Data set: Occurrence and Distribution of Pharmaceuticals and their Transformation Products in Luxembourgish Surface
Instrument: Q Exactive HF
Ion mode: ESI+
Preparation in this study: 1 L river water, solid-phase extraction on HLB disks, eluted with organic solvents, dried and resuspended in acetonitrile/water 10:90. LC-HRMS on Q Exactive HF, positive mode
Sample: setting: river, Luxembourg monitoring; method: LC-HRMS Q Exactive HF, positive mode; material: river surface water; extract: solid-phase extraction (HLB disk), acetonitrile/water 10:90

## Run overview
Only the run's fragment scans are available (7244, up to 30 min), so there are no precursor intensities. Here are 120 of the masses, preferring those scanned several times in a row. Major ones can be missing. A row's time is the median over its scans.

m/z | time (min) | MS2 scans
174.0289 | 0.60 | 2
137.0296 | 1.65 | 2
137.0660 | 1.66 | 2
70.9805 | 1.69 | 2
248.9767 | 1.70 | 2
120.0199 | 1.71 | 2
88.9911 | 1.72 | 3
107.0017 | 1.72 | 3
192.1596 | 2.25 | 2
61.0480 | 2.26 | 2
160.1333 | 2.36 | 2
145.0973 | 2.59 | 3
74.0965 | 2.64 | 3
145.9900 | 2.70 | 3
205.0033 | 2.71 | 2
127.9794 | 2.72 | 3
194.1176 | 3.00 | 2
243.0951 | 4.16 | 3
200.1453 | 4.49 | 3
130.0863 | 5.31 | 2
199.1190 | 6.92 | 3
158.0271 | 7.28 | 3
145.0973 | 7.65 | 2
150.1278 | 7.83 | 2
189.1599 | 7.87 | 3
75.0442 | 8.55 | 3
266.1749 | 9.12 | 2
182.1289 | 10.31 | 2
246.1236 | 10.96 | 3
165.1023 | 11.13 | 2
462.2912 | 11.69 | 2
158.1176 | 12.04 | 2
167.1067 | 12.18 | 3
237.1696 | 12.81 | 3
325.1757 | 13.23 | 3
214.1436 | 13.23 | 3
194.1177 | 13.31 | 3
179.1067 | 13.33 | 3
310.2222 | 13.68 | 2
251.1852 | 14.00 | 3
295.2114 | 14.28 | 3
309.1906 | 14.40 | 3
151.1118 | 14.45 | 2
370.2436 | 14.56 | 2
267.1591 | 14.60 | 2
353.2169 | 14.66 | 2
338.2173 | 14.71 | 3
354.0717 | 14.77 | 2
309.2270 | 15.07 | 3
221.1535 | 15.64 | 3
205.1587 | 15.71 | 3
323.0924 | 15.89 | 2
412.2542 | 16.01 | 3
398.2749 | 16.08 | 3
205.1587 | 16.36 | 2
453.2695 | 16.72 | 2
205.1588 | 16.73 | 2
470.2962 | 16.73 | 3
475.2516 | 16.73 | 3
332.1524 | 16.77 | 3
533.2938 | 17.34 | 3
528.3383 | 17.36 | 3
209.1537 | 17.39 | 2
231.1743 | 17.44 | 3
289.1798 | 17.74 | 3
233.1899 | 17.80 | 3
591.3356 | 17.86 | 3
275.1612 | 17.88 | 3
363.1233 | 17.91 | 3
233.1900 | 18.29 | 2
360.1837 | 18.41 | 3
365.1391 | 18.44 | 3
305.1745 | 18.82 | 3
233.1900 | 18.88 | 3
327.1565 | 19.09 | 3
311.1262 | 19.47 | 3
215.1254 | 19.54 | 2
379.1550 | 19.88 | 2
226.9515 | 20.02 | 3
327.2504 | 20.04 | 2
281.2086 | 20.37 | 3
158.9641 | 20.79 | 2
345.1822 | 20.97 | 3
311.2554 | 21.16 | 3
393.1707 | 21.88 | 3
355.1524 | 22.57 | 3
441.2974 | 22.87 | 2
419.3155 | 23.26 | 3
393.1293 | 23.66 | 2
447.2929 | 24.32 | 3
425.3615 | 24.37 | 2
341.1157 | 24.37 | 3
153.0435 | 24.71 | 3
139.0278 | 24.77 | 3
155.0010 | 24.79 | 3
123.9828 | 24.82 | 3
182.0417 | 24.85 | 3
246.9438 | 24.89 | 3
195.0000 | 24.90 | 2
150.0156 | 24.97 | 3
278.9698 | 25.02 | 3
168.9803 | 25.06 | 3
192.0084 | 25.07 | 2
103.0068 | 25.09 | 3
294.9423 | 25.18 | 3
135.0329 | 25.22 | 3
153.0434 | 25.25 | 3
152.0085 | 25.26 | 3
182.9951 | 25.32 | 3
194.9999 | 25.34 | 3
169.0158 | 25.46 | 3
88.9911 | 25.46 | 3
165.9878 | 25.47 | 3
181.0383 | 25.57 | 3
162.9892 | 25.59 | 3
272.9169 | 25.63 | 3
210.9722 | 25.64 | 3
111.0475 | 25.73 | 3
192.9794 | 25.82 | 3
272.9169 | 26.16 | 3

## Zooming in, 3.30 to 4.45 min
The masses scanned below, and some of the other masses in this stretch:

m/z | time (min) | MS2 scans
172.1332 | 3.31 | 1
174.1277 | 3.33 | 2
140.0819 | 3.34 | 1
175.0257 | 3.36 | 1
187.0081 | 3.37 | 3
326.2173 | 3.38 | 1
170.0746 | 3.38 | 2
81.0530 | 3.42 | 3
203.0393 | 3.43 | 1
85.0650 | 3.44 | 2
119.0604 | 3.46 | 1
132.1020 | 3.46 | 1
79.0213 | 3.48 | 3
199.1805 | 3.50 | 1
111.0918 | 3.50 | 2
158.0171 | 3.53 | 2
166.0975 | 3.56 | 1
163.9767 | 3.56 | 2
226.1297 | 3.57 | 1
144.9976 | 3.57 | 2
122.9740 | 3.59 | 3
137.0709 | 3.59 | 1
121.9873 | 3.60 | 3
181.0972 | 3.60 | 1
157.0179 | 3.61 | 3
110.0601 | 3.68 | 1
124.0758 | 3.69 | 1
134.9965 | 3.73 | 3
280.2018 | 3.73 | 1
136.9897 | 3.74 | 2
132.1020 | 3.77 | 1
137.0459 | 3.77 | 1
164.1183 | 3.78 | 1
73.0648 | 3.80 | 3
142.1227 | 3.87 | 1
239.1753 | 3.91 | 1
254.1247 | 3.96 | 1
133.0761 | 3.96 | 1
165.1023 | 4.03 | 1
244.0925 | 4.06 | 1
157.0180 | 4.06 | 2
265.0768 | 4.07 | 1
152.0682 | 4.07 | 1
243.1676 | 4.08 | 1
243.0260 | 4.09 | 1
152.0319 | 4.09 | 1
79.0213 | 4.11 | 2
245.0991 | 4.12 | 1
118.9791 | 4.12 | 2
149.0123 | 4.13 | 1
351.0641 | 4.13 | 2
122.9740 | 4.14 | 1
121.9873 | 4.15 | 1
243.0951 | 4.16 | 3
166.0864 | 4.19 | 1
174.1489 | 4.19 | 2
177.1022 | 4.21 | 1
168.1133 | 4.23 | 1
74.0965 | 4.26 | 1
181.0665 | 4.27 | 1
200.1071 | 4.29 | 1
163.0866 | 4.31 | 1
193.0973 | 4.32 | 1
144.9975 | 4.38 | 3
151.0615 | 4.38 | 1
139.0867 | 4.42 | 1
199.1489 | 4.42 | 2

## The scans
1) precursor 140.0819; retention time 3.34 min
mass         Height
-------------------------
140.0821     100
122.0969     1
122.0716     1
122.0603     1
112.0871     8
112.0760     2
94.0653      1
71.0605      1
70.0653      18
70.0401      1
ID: The ion is C6H10N3O+.
Fragment ions: 140.0821: precursor | 112.0871: C5H10N3+ (loss of CO) | 71.0605: C3H7N2+ (loss of C3H3NO) | 70.0653: C4H8N+ (loss of C2H2N2O)

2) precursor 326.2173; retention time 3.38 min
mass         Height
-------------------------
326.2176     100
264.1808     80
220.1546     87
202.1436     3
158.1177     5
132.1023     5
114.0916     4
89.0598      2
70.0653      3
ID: The ion is C14H32NO7+. Likely class: Benzene and substituted derivatives.
Fragment ions: 326.2176: precursor | 264.1808: C12H26NO5+ (loss of C2H6O2) | 220.1546: C10H22NO4+ (loss of C4H10O3) | 158.1177: C8H16NO2+ | 132.1023: C6H14NO2+ (loss of C8H18O5) | 114.0916: C6H12NO+

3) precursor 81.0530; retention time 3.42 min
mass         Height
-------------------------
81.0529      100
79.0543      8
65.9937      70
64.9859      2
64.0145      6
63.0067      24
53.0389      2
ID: Ion formula probably C5H6N+. The selected precursor is its M+1 isotope peak.

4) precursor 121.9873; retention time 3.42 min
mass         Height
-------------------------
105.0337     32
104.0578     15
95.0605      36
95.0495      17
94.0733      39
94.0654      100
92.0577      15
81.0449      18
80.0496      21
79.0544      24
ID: No formula scored well. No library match.

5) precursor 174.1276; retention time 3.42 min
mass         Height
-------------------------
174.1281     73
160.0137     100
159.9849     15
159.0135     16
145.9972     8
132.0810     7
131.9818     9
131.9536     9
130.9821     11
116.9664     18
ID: Ion formula probably C12H16N+. This ion alone may not settle the call. Some main peaks are unassigned, so the spectrum may be mixed.

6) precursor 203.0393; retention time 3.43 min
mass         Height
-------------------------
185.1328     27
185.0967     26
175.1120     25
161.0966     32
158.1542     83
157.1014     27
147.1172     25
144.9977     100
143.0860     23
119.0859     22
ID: No formula scored well. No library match.

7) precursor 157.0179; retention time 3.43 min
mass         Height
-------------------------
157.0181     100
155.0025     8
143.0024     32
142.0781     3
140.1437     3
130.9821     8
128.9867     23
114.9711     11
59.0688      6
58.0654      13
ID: Losses from the precursor: C2H4 to 128.9867, C3H6 to 114.9711. No formula scored well. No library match.

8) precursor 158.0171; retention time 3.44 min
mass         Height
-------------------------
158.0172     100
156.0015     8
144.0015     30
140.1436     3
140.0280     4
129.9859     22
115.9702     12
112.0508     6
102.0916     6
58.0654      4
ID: Likely metal adduct ion.

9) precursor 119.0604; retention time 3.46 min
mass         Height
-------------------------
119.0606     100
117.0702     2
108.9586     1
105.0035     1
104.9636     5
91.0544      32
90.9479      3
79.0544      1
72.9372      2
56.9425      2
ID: Ion C7H7N2+, likely [M+H]+ of C7H6N2; structure open.

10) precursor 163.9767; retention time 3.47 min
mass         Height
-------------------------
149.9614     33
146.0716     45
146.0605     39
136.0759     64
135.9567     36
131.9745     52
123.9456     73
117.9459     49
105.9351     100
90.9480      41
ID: Likely inorganic or metal-containing ion.

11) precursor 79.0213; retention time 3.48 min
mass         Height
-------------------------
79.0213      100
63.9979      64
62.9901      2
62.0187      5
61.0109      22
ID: [M+H]+ of C2H6OS: Dimethyl sulfoxide, C[S+](C)[O-].
Fragment ions: 79.0213: precursor | 61.0109: C2H5S+ (loss of H2O)
Structure candidates for C2H6OS [M+H]+, most likely first: Dimethyl sulfoxide, C[S+](C)[O-] (90%) | other (10%)

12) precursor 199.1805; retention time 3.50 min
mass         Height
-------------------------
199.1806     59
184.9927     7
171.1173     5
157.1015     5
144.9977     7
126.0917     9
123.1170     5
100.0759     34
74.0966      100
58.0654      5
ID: Tentatively 3-cyclohexyl-1,1-diethylurea, CCN(CC)C(=O)NC1CCCCC1 or a related isomer (C11H22N2O, [M+H]+). Likely class: Organic carbonic acids and derivatives.
Fragment ions: 199.1806: precursor | 126.0917: C7H12NO+ (loss of C4H11N) | 123.1170: C9H15+ (loss of C2H8N2O) | 100.0759: C5H10NO+ (loss of C6H13N) | 74.0966: C4H12N+ (loss of C7H11NO) | 58.0654: C3H8N+ (loss of C8H15NO)
Structure candidates for C11H22N2O [M+H]+, most likely first: 3-cyclohexyl-1,1-diethylurea, CCN(CC)C(=O)NC1CCCCC1 (27%) | other (73%)

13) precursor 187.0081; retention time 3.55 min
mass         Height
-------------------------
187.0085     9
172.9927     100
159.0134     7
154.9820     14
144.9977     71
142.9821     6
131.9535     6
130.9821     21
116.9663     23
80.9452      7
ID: Losses from the precursor: CH4O to 154.9820, C2H2O to 144.9977. No formula scored well. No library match.

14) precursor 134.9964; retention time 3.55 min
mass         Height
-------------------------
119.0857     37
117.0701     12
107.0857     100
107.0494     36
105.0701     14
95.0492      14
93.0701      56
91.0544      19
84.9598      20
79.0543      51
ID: No formula scored well. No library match.

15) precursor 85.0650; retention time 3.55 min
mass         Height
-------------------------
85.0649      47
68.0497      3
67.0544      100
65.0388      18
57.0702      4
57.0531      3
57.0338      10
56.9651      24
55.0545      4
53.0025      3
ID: Ion C5H9O+, likely [M+H]+ of C5H8O; structure open.
Fragment ions: 85.0649: precursor | 67.0544: C5H7+ (loss of H2O) | 57.0702: C4H9+ (loss of CO) | 57.0338: C3H5O+ (loss of C2H4)
Structure candidates for C5H8O [M+H]+, most likely first: Cyclopentanone, O=C1CCCC1 (33%) | other (67%)

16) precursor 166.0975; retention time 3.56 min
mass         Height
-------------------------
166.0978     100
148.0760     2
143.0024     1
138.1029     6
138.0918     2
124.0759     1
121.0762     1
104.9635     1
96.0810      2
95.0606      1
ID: Ion C8H12N3O+, likely [M+H]+ of C8H11N3O; structure open.
Fragment ions: 166.0978: precursor | 138.1029: C7H12N3+ (loss of CO) | 124.0759: C7H10NO+ (loss of CH2N2) | 121.0762: C7H9N2+ (loss of CH3NO) | 96.0810: C6H10N+ (loss of C2H2N2O) | 95.0606: C5H7N2+ (loss of C3H5NO)
Structure candidates for C8H11N3O [M+H]+, most likely first: CC1=NC2=NC(=O)CCCN2C1 (44%) | 2-amino-4-ethyl-6-methylpyrimidine-5-carbaldehyde, CCc1nc(N)nc(C)c1C=O (9%) | other (47%)

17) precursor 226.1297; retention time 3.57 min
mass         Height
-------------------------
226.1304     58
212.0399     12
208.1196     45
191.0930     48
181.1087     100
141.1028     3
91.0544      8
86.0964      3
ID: Ion C9H16N5O2+, likely [M+H]+ of C9H15N5O2; structure open.
Fragment ions: 226.1304: precursor | 208.1196: C9H14N5O+ (loss of H2O) | 191.0930: C9H11N4O+ (loss of H2O + NH3) | 181.1087: C8H13N4O+ (loss of CH3NO)

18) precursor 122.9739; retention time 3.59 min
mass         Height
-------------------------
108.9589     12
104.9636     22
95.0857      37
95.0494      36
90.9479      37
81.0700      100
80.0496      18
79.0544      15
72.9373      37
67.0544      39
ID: Losses from the precursor: H2O to 104.9636, CH4O to 90.9479. No formula scored well. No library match.

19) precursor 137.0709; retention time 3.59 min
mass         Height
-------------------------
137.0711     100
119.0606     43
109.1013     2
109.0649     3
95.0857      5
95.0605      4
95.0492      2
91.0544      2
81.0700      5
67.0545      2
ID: The ion is C7H9N2O+.
Fragment ions: 137.0711: precursor | 119.0606: C7H7N2+ (loss of H2O) | 95.0605: C5H7N2+ (loss of C2H2O) | 81.0700: C6H9+ (loss of CN2O) | 67.0545: C5H7+ (loss of C2H2N2O)

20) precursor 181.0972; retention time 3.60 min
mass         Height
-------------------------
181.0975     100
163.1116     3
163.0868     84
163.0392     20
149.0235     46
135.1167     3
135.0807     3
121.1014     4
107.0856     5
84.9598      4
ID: Ion formula probably C9H13N2O2+.
Fragment ions: 181.0975: precursor | 163.0868: C9H11N2O+ (loss of H2O) | 107.0856: C8H11+ (loss of CH2N2O2)

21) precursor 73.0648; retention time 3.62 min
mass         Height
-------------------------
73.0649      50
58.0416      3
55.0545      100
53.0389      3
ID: Ion C4H9O+, likely [M+H]+ of C4H8O; structure open. Likely class: Organooxygen compounds.
Fragment ions: 73.0649: precursor | 55.0545: C4H7+ (loss of H2O)
Structure candidates for C4H8O [M+H]+, most likely first: Butanone, CCC(C)=O (47%) | 2-methylpropanal, CC(C)C=O (11%) | other (42%)

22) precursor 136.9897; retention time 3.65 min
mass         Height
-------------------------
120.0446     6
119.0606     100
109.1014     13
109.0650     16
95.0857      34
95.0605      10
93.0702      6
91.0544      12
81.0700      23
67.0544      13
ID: No formula scored well. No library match.

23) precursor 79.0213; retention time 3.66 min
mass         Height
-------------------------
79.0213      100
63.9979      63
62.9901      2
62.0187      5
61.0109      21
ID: [M+H]+ of C2H6OS: Dimethyl sulfoxide, C[S+](C)[O-].
Fragment ions: 79.0213: precursor | 61.0109: C2H5S+ (loss of H2O)
Structure candidates for C2H6OS [M+H]+, most likely first: Dimethyl sulfoxide, C[S+](C)[O-] (90%) | other (10%)

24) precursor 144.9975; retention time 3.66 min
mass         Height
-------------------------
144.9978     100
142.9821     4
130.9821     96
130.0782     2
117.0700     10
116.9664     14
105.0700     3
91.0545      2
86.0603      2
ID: Likely inorganic or metal-containing ion.

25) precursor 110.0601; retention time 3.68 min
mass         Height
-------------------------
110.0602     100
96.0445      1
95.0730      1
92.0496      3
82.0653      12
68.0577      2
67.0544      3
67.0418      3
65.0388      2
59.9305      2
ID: Ion C6H8NO+, likely [M+H]+ of C6H7NO; structure open.
Fragment ions: 110.0602: precursor | 96.0445: C5H6NO+ (loss of CH2) | 92.0496: C6H6N+ (loss of H2O) | 82.0653: C5H8N+ (loss of CO) | 67.0544: C5H7+ (loss of HNCO) | 65.0388: C5H5+ (loss of CH3NO)

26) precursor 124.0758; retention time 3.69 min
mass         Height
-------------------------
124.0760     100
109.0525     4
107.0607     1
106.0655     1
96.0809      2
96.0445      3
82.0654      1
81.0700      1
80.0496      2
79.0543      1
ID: The ion is C7H10NO+.
Fragment ions: 124.0760: precursor | 109.0525: C6H7NO+• | 106.0655: C7H8N+ (loss of H2O) | 96.0809: C6H10N+ (loss of CO) | 96.0445: C5H6NO+ (loss of C2H4) | 82.0654: C5H8N+ (loss of C2H2O) | 81.0700: C6H9+ (loss of HNCO) | 80.0496: C5H6N+ (loss of C2H4O) | 79.0543: C6H7+ (loss of CH3NO)

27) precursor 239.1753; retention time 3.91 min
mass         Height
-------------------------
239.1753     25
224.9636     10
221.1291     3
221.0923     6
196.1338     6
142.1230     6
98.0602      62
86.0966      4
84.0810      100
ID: Ion formula probably C13H23N2O2+.
Fragment ions: 239.1753: precursor | 196.1338: C11H18NO2+ (loss of C2H5N) | 142.1230: C8H16NO+ (loss of C5H7NO) | 98.0602: C5H8NO+ (loss of C8H15NO) | 84.0810: C5H10N+ (loss of C8H13NO2)

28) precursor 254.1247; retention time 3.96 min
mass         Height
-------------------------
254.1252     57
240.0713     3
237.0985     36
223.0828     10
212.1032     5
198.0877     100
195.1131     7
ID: Ion C10H16N5O3+, likely [M+H]+ of C10H15N5O3; structure open.
Fragment ions: 254.1252: precursor | 237.0985: C10H13N4O3+ (loss of NH3) | 223.0828: C9H11N4O3+ (loss of CH5N) | 212.1032: C9H14N3O3+ (loss of CH2N2) | 198.0877: C8H12N3O3+ (loss of C2H4N2)

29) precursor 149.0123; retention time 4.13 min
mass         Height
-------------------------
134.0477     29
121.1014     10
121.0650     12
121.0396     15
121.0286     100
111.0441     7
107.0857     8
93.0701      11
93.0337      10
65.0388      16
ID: No formula scored well. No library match.

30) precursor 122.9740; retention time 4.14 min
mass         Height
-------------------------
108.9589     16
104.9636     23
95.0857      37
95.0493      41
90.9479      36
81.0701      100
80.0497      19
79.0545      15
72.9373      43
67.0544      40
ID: Losses from the precursor: H2O to 104.9636, CH4O to 90.9479. No formula scored well. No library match.

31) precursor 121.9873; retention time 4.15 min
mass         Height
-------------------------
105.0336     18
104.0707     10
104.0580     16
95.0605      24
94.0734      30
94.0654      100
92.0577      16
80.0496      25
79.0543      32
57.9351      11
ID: No formula scored well. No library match.

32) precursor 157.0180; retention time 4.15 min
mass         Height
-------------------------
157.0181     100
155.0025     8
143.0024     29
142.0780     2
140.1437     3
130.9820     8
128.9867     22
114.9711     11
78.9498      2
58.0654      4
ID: Losses from the precursor: C2H4 to 128.9867, C3H6 to 114.9711. No formula scored well. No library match.

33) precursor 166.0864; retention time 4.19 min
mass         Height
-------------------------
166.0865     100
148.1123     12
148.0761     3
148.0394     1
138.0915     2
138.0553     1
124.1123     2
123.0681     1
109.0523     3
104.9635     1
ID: The ion is C9H12NO2+.

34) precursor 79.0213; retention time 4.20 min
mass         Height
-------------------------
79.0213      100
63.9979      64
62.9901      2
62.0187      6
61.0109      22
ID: [M+H]+ of C2H6OS: Dimethyl sulfoxide, C[S+](C)[O-].
Fragment ions: 79.0213: precursor | 61.0109: C2H5S+ (loss of H2O)
Structure candidates for C2H6OS [M+H]+, most likely first: Dimethyl sulfoxide, C[S+](C)[O-] (90%) | other (10%)

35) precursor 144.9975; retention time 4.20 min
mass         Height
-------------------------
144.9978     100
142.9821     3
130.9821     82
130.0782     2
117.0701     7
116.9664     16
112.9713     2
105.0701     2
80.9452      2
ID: Likely inorganic or metal-containing ion.

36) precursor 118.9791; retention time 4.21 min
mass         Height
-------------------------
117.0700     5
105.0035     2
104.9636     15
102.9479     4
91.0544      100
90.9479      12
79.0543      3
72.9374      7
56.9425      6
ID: Losses from the precursor: C2H4 to 90.9479. No formula scored well. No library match.

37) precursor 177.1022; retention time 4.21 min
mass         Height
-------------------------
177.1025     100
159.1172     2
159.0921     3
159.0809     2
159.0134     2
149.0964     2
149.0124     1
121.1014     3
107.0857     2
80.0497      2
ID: Ion C10H13N2O+, likely [M+H]+ of C10H12N2O; structure open.
Fragment ions: 177.1025: precursor | 159.0921: C10H11N2+ (loss of H2O) | 121.1014: C9H13+ (loss of CN2O) | 107.0857: C8H11+ (loss of C2H2N2O) | 80.0497: C5H6N+ (loss of C5H7NO)
Structure candidates for C10H12N2O [M+H]+, most likely first: cotinine, CN1C(=O)CCC1c1cccnc1 (10%) | 5-diazotricyclo[4.3.1.03,8]decan-4-one, [N-]=[N+]=C1C(=O)C2CC3CC1CC2C3 (5%) | other (85%)

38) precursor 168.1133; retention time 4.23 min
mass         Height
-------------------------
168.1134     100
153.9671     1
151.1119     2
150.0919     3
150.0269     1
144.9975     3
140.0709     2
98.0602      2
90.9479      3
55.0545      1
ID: Ion formula probably C8H14N3O+. This ion alone may not settle the call.

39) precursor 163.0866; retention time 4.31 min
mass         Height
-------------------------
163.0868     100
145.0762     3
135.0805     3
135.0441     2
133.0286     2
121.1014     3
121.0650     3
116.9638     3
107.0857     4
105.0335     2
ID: Ion C9H11N2O+, likely [M+H]+ of C9H10N2O; structure open.

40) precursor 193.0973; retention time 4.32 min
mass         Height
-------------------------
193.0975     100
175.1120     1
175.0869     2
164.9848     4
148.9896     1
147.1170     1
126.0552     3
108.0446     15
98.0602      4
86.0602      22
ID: The ion is C10H13N2O2+.
Fragment ions: 193.0975: precursor | 175.0869: C10H11N2O+ (loss of H2O) | 126.0552: C6H8NO2+ (loss of C4H5N) | 108.0446: C6H6NO+ (loss of C4H7NO) | 98.0602: C5H8NO+ (loss of C5H5NO) | 86.0602: C4H8NO+ (loss of C6H5NO)

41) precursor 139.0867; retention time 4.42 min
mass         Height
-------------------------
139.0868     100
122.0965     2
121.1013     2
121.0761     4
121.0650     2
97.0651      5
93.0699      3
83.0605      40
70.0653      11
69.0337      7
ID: The ion is C7H11N2O+.
Fragment ions: 139.0868: precursor | 121.0761: C7H9N2+ (loss of H2O) | 97.0651: C6H9O+ (loss of CH2N2) | 83.0605: C4H7N2+ (loss of C3H4O) | 70.0653: C4H8N+ (loss of C3H3NO) | 69.0337: C4H5O+ (loss of C3H6N2)

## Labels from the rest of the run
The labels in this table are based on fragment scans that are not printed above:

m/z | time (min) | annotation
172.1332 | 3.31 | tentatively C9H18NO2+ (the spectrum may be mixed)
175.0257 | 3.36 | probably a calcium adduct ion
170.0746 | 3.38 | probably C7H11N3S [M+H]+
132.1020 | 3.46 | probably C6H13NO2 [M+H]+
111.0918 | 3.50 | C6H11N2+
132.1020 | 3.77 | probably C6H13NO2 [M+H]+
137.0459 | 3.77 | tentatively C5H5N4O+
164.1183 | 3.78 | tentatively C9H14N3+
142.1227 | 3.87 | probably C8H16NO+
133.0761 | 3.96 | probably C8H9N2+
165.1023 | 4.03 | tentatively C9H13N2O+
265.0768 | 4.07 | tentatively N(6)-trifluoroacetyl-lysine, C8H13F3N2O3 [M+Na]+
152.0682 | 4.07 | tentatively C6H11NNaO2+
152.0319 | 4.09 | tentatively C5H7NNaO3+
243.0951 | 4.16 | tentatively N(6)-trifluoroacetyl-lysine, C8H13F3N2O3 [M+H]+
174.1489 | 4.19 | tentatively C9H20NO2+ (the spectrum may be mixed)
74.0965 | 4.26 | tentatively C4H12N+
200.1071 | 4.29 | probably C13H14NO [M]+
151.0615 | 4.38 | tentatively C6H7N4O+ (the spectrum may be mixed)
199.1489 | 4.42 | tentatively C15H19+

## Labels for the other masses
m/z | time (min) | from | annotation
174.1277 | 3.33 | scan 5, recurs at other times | tentatively C12H16N+ (the spectrum may be mixed) (perhaps background, or a peak's tail)
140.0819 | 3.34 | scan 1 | C6H10N3O+
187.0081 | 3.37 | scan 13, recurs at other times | unknown (perhaps background, or a peak's tail)
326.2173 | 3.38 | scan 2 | C14H32NO7+
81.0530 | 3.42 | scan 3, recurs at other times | perhaps an isotope peak of C5H6N+ (perhaps background, or a peak's tail)
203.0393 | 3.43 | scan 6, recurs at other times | unknown (perhaps background, or a peak's tail)
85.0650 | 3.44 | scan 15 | probably C5H8O [M+H]+
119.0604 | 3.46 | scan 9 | probably C7H6N2 [M+H]+
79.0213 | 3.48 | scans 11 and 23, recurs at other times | Dimethyl sulfoxide, C2H6OS [M+H]+, usually a lab contaminant (perhaps background, or a peak's tail)
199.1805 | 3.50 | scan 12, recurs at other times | tentatively 3-cyclohexyl-1,1-diethylurea or an isomer, C11H22N2O [M+H]+ (perhaps background, or a peak's tail)
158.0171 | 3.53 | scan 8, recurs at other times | probably a metal adduct ion (perhaps background, or a peak's tail)
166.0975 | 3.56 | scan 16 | probably C8H11N3O [M+H]+
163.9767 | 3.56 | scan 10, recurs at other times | probably an inorganic or metal-containing ion (perhaps background, or a peak's tail)
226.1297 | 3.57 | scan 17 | probably C9H15N5O2 [M+H]+
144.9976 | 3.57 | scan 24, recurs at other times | probably an inorganic or metal-containing ion (perhaps background, or a peak's tail)
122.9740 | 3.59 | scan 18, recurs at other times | unknown (perhaps background, or a peak's tail)
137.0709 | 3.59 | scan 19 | C7H9N2O+
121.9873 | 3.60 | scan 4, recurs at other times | unknown (perhaps background, or a peak's tail)
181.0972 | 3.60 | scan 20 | tentatively C9H13N2O2+
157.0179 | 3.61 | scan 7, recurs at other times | unknown (perhaps background, or a peak's tail)
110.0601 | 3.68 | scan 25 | probably C6H7NO [M+H]+
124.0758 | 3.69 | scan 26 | C7H10NO+
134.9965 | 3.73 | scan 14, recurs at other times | unknown (perhaps background, or a peak's tail)
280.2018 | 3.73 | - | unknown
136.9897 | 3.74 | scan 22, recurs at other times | unknown (perhaps background, or a peak's tail)
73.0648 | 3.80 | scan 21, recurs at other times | probably C4H8O [M+H]+ (perhaps background, or a peak's tail)
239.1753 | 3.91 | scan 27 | tentatively C13H23N2O2+
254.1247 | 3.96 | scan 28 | probably C10H15N5O3 [M+H]+
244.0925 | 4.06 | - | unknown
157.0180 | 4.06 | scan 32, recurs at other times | unknown (perhaps background, or a peak's tail)
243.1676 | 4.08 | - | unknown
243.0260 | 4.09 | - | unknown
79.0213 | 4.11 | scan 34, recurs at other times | Dimethyl sulfoxide, C2H6OS [M+H]+, usually a lab contaminant (perhaps background, or a peak's tail)
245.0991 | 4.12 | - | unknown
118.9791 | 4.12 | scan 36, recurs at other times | unknown (perhaps background, or a peak's tail)
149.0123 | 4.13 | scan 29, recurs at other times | unknown (perhaps background, or a peak's tail)
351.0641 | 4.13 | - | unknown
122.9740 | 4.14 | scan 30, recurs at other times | unknown (perhaps background, or a peak's tail)
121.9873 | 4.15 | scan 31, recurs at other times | unknown (perhaps background, or a peak's tail)
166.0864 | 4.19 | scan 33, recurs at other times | probably C9H12NO2+ (perhaps background, or a peak's tail)
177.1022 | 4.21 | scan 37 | probably C10H12N2O [M+H]+
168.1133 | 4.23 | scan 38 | tentatively C8H14N3O+
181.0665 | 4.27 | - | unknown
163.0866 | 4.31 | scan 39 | probably C9H10N2O [M+H]+
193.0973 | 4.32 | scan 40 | C10H13N2O2+
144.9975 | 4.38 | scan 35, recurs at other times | probably an inorganic or metal-containing ion (perhaps background, or a peak's tail)
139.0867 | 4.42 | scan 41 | C7H11N2O+